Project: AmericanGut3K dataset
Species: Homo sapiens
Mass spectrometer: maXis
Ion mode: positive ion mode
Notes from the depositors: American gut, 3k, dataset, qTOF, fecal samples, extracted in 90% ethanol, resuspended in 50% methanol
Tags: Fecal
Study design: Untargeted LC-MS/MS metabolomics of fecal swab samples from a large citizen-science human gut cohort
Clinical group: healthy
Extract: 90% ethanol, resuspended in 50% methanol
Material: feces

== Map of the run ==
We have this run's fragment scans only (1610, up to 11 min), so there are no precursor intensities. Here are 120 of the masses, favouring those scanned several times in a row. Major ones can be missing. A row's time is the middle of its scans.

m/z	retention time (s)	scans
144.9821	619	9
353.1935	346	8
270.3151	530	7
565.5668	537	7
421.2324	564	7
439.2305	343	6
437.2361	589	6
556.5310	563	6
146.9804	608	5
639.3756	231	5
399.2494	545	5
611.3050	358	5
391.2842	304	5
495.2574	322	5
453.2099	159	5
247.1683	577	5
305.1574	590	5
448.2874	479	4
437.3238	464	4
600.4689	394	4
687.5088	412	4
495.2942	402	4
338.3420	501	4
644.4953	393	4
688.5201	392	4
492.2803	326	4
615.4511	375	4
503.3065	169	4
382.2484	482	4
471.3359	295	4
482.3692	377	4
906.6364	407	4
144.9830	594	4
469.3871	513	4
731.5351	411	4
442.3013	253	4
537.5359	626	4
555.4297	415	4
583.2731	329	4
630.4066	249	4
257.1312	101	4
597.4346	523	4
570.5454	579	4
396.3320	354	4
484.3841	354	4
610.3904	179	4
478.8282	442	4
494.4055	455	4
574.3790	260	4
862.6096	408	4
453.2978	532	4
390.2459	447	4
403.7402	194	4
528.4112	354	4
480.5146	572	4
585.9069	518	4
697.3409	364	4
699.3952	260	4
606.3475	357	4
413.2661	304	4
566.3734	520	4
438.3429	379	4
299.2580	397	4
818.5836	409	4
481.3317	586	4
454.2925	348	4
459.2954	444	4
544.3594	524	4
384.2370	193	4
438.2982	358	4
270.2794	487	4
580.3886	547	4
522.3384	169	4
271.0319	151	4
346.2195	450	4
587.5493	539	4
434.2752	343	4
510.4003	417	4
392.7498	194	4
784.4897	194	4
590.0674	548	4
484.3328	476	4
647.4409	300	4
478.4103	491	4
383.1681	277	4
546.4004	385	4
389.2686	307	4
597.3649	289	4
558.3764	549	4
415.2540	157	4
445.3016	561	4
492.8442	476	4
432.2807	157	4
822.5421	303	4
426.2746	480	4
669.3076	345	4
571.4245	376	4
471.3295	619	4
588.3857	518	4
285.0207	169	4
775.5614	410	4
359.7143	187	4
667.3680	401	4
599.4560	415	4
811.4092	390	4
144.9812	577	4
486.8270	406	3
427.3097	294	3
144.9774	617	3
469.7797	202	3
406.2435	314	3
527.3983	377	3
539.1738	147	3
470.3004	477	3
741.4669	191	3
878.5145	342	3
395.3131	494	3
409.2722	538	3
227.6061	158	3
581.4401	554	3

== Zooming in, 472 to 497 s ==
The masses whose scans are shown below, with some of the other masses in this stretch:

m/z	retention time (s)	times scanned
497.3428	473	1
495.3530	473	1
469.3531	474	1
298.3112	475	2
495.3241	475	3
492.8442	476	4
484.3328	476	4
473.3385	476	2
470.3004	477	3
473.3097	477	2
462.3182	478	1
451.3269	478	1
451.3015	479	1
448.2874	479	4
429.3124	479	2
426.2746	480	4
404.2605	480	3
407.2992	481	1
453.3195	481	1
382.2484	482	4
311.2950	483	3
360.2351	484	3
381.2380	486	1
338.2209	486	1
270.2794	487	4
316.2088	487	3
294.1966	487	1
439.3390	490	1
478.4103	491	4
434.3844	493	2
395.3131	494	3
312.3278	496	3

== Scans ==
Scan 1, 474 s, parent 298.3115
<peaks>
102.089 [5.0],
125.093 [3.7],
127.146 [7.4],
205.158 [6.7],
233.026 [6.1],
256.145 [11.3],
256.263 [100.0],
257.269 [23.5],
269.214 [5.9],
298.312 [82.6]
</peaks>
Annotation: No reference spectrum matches. Formula candidates: C19H40NO+ 0.14.

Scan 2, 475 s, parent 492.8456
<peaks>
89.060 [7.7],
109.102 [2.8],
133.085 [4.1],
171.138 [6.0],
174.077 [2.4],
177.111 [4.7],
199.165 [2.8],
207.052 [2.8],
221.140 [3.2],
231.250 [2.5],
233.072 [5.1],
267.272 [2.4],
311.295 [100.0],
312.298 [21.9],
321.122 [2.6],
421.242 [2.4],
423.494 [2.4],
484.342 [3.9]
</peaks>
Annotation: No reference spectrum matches. No confident formula. Low-mass fragments fit 171.138 C10H19O2+, 89.060 C4H9O2+.

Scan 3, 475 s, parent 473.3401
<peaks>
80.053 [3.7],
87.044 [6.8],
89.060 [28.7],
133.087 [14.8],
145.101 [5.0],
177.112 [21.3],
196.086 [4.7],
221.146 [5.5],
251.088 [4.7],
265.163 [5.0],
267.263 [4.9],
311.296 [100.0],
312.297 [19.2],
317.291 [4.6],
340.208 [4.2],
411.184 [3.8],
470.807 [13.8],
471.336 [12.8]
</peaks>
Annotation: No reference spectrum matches. No confident formula. Low-mass fragments fit 145.101 C11H13+, 133.087 C6H13O3+, 89.060 C4H9O2+, 87.044 C4H7O2+. Commonly read as 89.060 (polyethylene glycol unit), though other structures fit.

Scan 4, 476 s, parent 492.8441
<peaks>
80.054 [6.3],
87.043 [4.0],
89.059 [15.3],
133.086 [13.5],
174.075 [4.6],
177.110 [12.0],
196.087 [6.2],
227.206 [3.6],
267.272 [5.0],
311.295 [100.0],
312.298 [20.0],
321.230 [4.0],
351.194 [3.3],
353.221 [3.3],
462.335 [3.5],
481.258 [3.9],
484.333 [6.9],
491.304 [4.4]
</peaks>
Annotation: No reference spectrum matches. No confident formula. Low-mass fragments fit 133.086 C6H13O3+, 89.059 C4H9O2+. Commonly read as 89.059 (polyethylene glycol unit), though other structures fit.

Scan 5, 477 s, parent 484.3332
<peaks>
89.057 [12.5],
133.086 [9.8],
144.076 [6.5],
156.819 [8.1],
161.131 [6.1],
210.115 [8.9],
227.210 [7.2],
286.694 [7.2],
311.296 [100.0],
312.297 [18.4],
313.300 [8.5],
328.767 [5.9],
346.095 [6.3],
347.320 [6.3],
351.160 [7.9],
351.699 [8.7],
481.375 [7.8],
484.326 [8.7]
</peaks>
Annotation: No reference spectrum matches. No confident formula. Low-mass fragments fit 144.076 C5H10N3O2+, 133.086 C6H13O3+.

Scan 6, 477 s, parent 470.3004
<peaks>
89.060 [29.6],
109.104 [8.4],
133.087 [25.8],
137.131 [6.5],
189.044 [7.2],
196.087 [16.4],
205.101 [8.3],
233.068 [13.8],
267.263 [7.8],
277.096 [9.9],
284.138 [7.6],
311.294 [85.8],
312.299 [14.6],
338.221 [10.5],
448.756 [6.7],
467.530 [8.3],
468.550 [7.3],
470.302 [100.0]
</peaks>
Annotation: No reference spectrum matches. No confident formula. Low-mass fragments fit 133.087 C6H13O3+, 89.060 C4H9O2+. Commonly read as 133.087 (polyethylene glycol unit), 89.060 (polyethylene glycol unit), though other structures fit.

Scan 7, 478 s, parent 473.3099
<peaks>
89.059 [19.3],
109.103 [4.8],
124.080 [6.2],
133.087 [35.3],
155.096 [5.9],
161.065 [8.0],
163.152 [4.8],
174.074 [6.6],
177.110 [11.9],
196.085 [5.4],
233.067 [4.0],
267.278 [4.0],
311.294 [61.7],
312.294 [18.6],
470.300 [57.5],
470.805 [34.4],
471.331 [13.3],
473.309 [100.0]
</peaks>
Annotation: Best ion formula, uncertain: C25H45O8+. This scan alone may not settle the call.

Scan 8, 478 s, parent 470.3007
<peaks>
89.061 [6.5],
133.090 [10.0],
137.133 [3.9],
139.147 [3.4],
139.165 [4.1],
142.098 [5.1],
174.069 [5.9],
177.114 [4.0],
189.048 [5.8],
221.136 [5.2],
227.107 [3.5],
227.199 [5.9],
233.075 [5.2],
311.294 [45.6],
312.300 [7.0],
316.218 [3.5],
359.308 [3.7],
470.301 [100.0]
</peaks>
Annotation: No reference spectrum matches. No confident formula. Low-mass fragments fit 139.147 C10H19+, 137.133 C10H17+.

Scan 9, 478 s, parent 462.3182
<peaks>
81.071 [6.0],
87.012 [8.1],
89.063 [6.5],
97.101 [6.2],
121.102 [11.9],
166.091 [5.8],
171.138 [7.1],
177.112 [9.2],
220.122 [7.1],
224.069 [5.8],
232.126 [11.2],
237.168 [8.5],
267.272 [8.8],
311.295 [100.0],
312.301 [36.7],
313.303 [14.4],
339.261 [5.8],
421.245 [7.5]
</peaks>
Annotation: Best ion formula, uncertain: C27H44NO5+. This scan alone may not settle the call. Confidence 0.80.
Assigned peaks:
311.295: C20H39O2+
237.168: C11H25O5+
224.069: C14H10NO2+
171.138: C10H19O2+
97.101: C7H13+
81.071: C6H9+
Possible structures for C27H40O5 [M+NH4]+ (probability):
CC1COC2(OC3CC4C5CC(=O)C6CC(O)CCC6(C)C5CCC4(C)C3C2C)C(=O)C1 (4%)
CC1CCC2(OC1)OC1CC3C4CCC5CC(O)CCC5(C)C4C(=O)C(=O)C3(C)C1C2C (4%)
CC1COC2(OC3CC4C5CCC6CC(O)CCC6(C)C5CC(=O)C4(C)C3C2C)C(=O)C1 (3%)
not listed (89%)

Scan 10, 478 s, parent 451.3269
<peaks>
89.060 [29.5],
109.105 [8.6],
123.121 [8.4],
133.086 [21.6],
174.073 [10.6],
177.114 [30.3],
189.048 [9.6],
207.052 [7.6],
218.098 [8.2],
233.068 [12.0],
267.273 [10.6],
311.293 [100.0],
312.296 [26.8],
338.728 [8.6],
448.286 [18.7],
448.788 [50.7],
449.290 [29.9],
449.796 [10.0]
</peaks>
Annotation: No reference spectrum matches. No confident formula. Low-mass fragments fit 133.086 C6H13O3+, 89.060 C4H9O2+. Commonly read as 133.086 (polyethylene glycol unit), 89.060 (polyethylene glycol unit), though other structures fit.

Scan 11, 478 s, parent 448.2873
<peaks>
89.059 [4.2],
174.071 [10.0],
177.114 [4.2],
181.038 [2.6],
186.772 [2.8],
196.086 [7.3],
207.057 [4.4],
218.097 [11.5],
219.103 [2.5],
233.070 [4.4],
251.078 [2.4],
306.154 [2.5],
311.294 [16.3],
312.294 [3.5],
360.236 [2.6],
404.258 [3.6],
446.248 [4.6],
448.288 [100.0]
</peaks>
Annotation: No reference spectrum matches. No confident formula. Low-mass fragments fit 89.059 C4H9O2+. Commonly read as 89.059 (polyethylene glycol unit), though other structures fit.

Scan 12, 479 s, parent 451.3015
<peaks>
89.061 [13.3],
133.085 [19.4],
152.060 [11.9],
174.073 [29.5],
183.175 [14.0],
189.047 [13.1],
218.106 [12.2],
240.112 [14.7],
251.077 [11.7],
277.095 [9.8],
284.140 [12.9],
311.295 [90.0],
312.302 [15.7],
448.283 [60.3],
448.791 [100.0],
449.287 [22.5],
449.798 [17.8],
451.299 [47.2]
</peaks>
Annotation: Best ion formula, uncertain: C24H44NaO6+. Another ion of the same compound would help confirm this.

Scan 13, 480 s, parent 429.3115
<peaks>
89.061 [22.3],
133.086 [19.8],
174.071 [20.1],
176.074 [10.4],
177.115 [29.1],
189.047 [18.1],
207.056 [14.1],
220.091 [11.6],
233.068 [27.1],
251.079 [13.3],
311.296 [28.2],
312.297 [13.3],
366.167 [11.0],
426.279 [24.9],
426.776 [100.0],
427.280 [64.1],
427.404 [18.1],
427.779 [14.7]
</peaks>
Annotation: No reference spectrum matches. No confident formula. Low-mass fragments fit 133.086 C6H13O3+. Commonly read as 133.086 (polyethylene glycol unit), though other structures fit.

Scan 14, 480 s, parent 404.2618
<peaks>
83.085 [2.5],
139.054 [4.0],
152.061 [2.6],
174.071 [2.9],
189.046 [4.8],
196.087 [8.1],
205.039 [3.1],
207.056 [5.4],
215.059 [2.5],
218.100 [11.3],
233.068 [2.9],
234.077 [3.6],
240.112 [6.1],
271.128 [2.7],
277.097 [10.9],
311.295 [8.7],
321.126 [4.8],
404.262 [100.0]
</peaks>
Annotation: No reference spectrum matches. No confident formula. Low-mass fragments fit 83.085 C6H11+.

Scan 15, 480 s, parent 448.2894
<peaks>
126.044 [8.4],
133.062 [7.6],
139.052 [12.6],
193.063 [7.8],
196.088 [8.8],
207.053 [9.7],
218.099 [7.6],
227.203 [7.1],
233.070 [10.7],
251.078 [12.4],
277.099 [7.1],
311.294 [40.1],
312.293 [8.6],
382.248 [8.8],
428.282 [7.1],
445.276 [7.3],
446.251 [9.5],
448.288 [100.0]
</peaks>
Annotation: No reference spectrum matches. No confident formula. Mass differences fit HF to 428.282.

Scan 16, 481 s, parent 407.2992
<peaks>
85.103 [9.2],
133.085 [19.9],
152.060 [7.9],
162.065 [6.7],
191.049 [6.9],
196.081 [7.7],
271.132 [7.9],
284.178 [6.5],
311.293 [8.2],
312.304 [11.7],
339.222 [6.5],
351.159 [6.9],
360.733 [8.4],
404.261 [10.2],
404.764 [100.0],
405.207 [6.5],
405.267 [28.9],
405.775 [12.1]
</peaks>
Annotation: Best ion formula, uncertain: C21H43O7+. This scan alone may not settle the call. Some main peaks are unassigned, so the spectrum may be mixed.

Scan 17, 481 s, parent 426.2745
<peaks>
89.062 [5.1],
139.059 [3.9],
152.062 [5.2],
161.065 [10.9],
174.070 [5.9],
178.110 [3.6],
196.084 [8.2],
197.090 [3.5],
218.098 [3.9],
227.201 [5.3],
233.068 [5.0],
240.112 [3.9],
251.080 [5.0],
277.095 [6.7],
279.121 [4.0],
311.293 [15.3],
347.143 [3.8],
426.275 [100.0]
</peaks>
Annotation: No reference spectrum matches. No confident formula.

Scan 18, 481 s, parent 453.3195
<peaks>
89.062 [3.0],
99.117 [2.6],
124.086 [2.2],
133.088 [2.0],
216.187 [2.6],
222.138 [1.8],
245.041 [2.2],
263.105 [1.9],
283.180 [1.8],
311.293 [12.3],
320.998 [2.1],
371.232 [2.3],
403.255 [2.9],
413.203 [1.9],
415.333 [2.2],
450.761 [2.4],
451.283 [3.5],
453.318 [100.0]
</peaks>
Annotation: Best ion formula, uncertain: C26H45O6+. This scan alone may not settle the call.

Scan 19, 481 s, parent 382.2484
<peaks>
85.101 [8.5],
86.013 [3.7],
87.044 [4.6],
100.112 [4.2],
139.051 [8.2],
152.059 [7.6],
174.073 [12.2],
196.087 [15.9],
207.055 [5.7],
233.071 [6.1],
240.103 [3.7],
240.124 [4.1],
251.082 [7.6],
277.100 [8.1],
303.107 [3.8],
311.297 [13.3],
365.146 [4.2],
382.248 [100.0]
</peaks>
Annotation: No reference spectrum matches. No confident formula. Low-mass fragments fit 100.112 C6H14N+, 87.044 C4H7O2+, 85.101 C6H13+.

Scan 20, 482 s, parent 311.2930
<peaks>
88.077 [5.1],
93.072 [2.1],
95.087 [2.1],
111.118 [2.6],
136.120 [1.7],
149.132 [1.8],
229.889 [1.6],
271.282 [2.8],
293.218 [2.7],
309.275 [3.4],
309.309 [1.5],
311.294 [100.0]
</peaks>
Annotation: Ion formula C20H39O2+; adduct and structure open. This scan alone may not settle the call.

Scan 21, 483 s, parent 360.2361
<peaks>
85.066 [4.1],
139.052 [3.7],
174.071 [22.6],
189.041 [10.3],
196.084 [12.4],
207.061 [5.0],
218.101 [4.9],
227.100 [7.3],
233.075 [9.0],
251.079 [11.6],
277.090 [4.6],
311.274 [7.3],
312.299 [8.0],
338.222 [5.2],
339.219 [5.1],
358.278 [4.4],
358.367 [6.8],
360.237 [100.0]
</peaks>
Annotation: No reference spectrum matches. No confident formula.

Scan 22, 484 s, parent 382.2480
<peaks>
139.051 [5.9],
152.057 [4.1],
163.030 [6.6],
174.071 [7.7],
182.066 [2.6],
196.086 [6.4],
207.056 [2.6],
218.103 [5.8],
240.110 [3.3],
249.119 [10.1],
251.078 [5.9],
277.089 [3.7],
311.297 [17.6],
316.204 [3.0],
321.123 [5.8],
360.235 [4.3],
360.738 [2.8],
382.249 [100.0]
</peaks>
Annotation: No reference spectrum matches. No confident formula.

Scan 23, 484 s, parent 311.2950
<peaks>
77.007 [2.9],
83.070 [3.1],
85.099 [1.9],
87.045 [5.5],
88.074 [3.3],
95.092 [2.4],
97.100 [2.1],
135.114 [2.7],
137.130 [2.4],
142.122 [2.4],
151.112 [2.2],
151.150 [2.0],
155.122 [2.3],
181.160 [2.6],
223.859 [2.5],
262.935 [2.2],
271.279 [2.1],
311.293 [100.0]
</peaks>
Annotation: C20H39O2+; most likely C20H38O2 as [M+H]+. No structure assigned.

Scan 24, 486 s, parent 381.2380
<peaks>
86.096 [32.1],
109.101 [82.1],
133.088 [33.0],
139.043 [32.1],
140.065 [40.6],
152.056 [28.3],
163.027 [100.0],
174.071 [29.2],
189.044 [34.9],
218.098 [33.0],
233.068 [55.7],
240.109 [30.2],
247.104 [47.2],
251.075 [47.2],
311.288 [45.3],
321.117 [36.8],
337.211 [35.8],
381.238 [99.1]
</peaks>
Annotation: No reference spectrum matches. No confident formula. Low-mass fragments fit 109.101 C8H13+, 86.096 C5H12N+. Commonly read as 86.096 (leucine or isoleucine immonium), though other structures fit.

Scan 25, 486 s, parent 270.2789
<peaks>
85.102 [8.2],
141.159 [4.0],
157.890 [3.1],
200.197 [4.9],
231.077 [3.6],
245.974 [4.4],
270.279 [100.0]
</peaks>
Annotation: Best ion formula, uncertain: C17H36NO+.

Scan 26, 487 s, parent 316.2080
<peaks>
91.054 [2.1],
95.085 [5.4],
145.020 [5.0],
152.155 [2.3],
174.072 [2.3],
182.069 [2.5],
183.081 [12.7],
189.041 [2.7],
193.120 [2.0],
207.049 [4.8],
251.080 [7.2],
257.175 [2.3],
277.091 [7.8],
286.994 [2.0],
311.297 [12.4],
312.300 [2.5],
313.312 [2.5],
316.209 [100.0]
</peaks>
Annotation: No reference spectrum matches. No confident formula. Low-mass fragments fit 95.085 C7H11+, 91.054 C7H7+. Commonly read as 91.054 (benzyl or tropylium), though other structures fit.

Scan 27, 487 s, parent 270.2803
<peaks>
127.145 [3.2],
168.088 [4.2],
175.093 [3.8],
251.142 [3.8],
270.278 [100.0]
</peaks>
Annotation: Ion formula C17H36NO+; adduct and structure open. This scan alone may not settle the call.

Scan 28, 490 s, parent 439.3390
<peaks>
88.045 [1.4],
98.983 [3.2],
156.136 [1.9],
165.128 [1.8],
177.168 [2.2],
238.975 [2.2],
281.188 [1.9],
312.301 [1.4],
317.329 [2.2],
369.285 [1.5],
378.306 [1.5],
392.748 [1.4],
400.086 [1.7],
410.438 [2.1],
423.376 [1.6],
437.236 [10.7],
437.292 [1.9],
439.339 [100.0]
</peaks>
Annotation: Best ion formula, uncertain: C24H48NaO5+. Another ion of the same compound would help confirm this.

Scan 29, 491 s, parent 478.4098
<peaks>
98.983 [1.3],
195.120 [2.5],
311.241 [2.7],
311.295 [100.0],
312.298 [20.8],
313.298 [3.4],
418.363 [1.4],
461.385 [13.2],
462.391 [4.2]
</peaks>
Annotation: Ion formula C26H56NO6+; adduct and structure open. Some main peaks are unassigned, so the spectrum may be mixed.

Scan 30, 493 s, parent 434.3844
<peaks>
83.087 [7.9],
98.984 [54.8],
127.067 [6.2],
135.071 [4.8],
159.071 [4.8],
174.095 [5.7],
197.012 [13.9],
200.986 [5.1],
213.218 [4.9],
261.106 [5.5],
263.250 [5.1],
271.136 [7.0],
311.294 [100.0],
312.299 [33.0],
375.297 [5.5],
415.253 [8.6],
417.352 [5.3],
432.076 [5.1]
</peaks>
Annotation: Ion formula C24H52NO5+; adduct and structure open. Some main peaks are unassigned, so the spectrum may be mixed.

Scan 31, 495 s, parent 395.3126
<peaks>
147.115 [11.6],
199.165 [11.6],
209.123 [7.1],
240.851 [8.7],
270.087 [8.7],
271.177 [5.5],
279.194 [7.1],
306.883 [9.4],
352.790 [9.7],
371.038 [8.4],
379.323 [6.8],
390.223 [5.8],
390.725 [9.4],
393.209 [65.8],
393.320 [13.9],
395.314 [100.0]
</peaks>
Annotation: Best ion formula, uncertain: C24H43O4+. This scan alone may not settle the call.

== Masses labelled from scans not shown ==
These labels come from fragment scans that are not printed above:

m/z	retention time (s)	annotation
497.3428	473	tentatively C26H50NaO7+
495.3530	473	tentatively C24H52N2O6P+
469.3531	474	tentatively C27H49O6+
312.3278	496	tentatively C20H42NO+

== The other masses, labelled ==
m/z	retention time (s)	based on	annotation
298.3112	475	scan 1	no label
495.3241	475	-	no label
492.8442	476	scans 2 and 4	no label
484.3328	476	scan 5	no label
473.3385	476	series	likely a PEG-type polymer or detergent, in a series with steps of C2H4O
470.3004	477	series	likely a PEG-type polymer or detergent, in a series with steps of C2H4O
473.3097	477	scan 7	tentatively C25H45O8+
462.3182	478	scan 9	tentatively C27H44NO5+
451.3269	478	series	likely a PEG-type polymer or detergent, in a series with steps of C2H4O
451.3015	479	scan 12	tentatively C24H44NaO6+
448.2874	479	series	likely a PEG-type polymer or detergent, in a series with steps of C2H4O
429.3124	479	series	likely a PEG-type polymer or detergent, in a series with steps of C2H4O
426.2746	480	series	likely a PEG-type polymer or detergent, in a series with steps of C2H4O
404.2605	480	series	likely a PEG-type polymer or detergent, in a series with steps of C2H4O
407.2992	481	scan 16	tentatively C21H43O7+ (the spectrum may be mixed), in a PEG-type series, so probably a contaminant
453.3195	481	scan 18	tentatively C26H45O6+
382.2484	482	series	likely a PEG-type polymer or detergent, in a series with steps of C2H4O
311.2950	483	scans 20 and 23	probably C20H38O2 [M+H]+
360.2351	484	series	likely a PEG-type polymer or detergent, in a series with steps of C2H4O
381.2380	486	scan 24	no label
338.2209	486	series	likely a PEG-type polymer or detergent, in a series with steps of C2H4O
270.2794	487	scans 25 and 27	tentatively C17H36NO+
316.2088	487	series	likely a PEG-type polymer or detergent, in a series with steps of C2H4O
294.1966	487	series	likely a PEG-type polymer or detergent, in a series with steps of C2H4O
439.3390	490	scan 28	tentatively C24H48NaO5+
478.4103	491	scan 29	probably C26H56NO6+ (the spectrum may be mixed)
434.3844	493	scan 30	probably C24H52NO5+ (the spectrum may be mixed)
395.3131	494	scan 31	tentatively C24H43O4+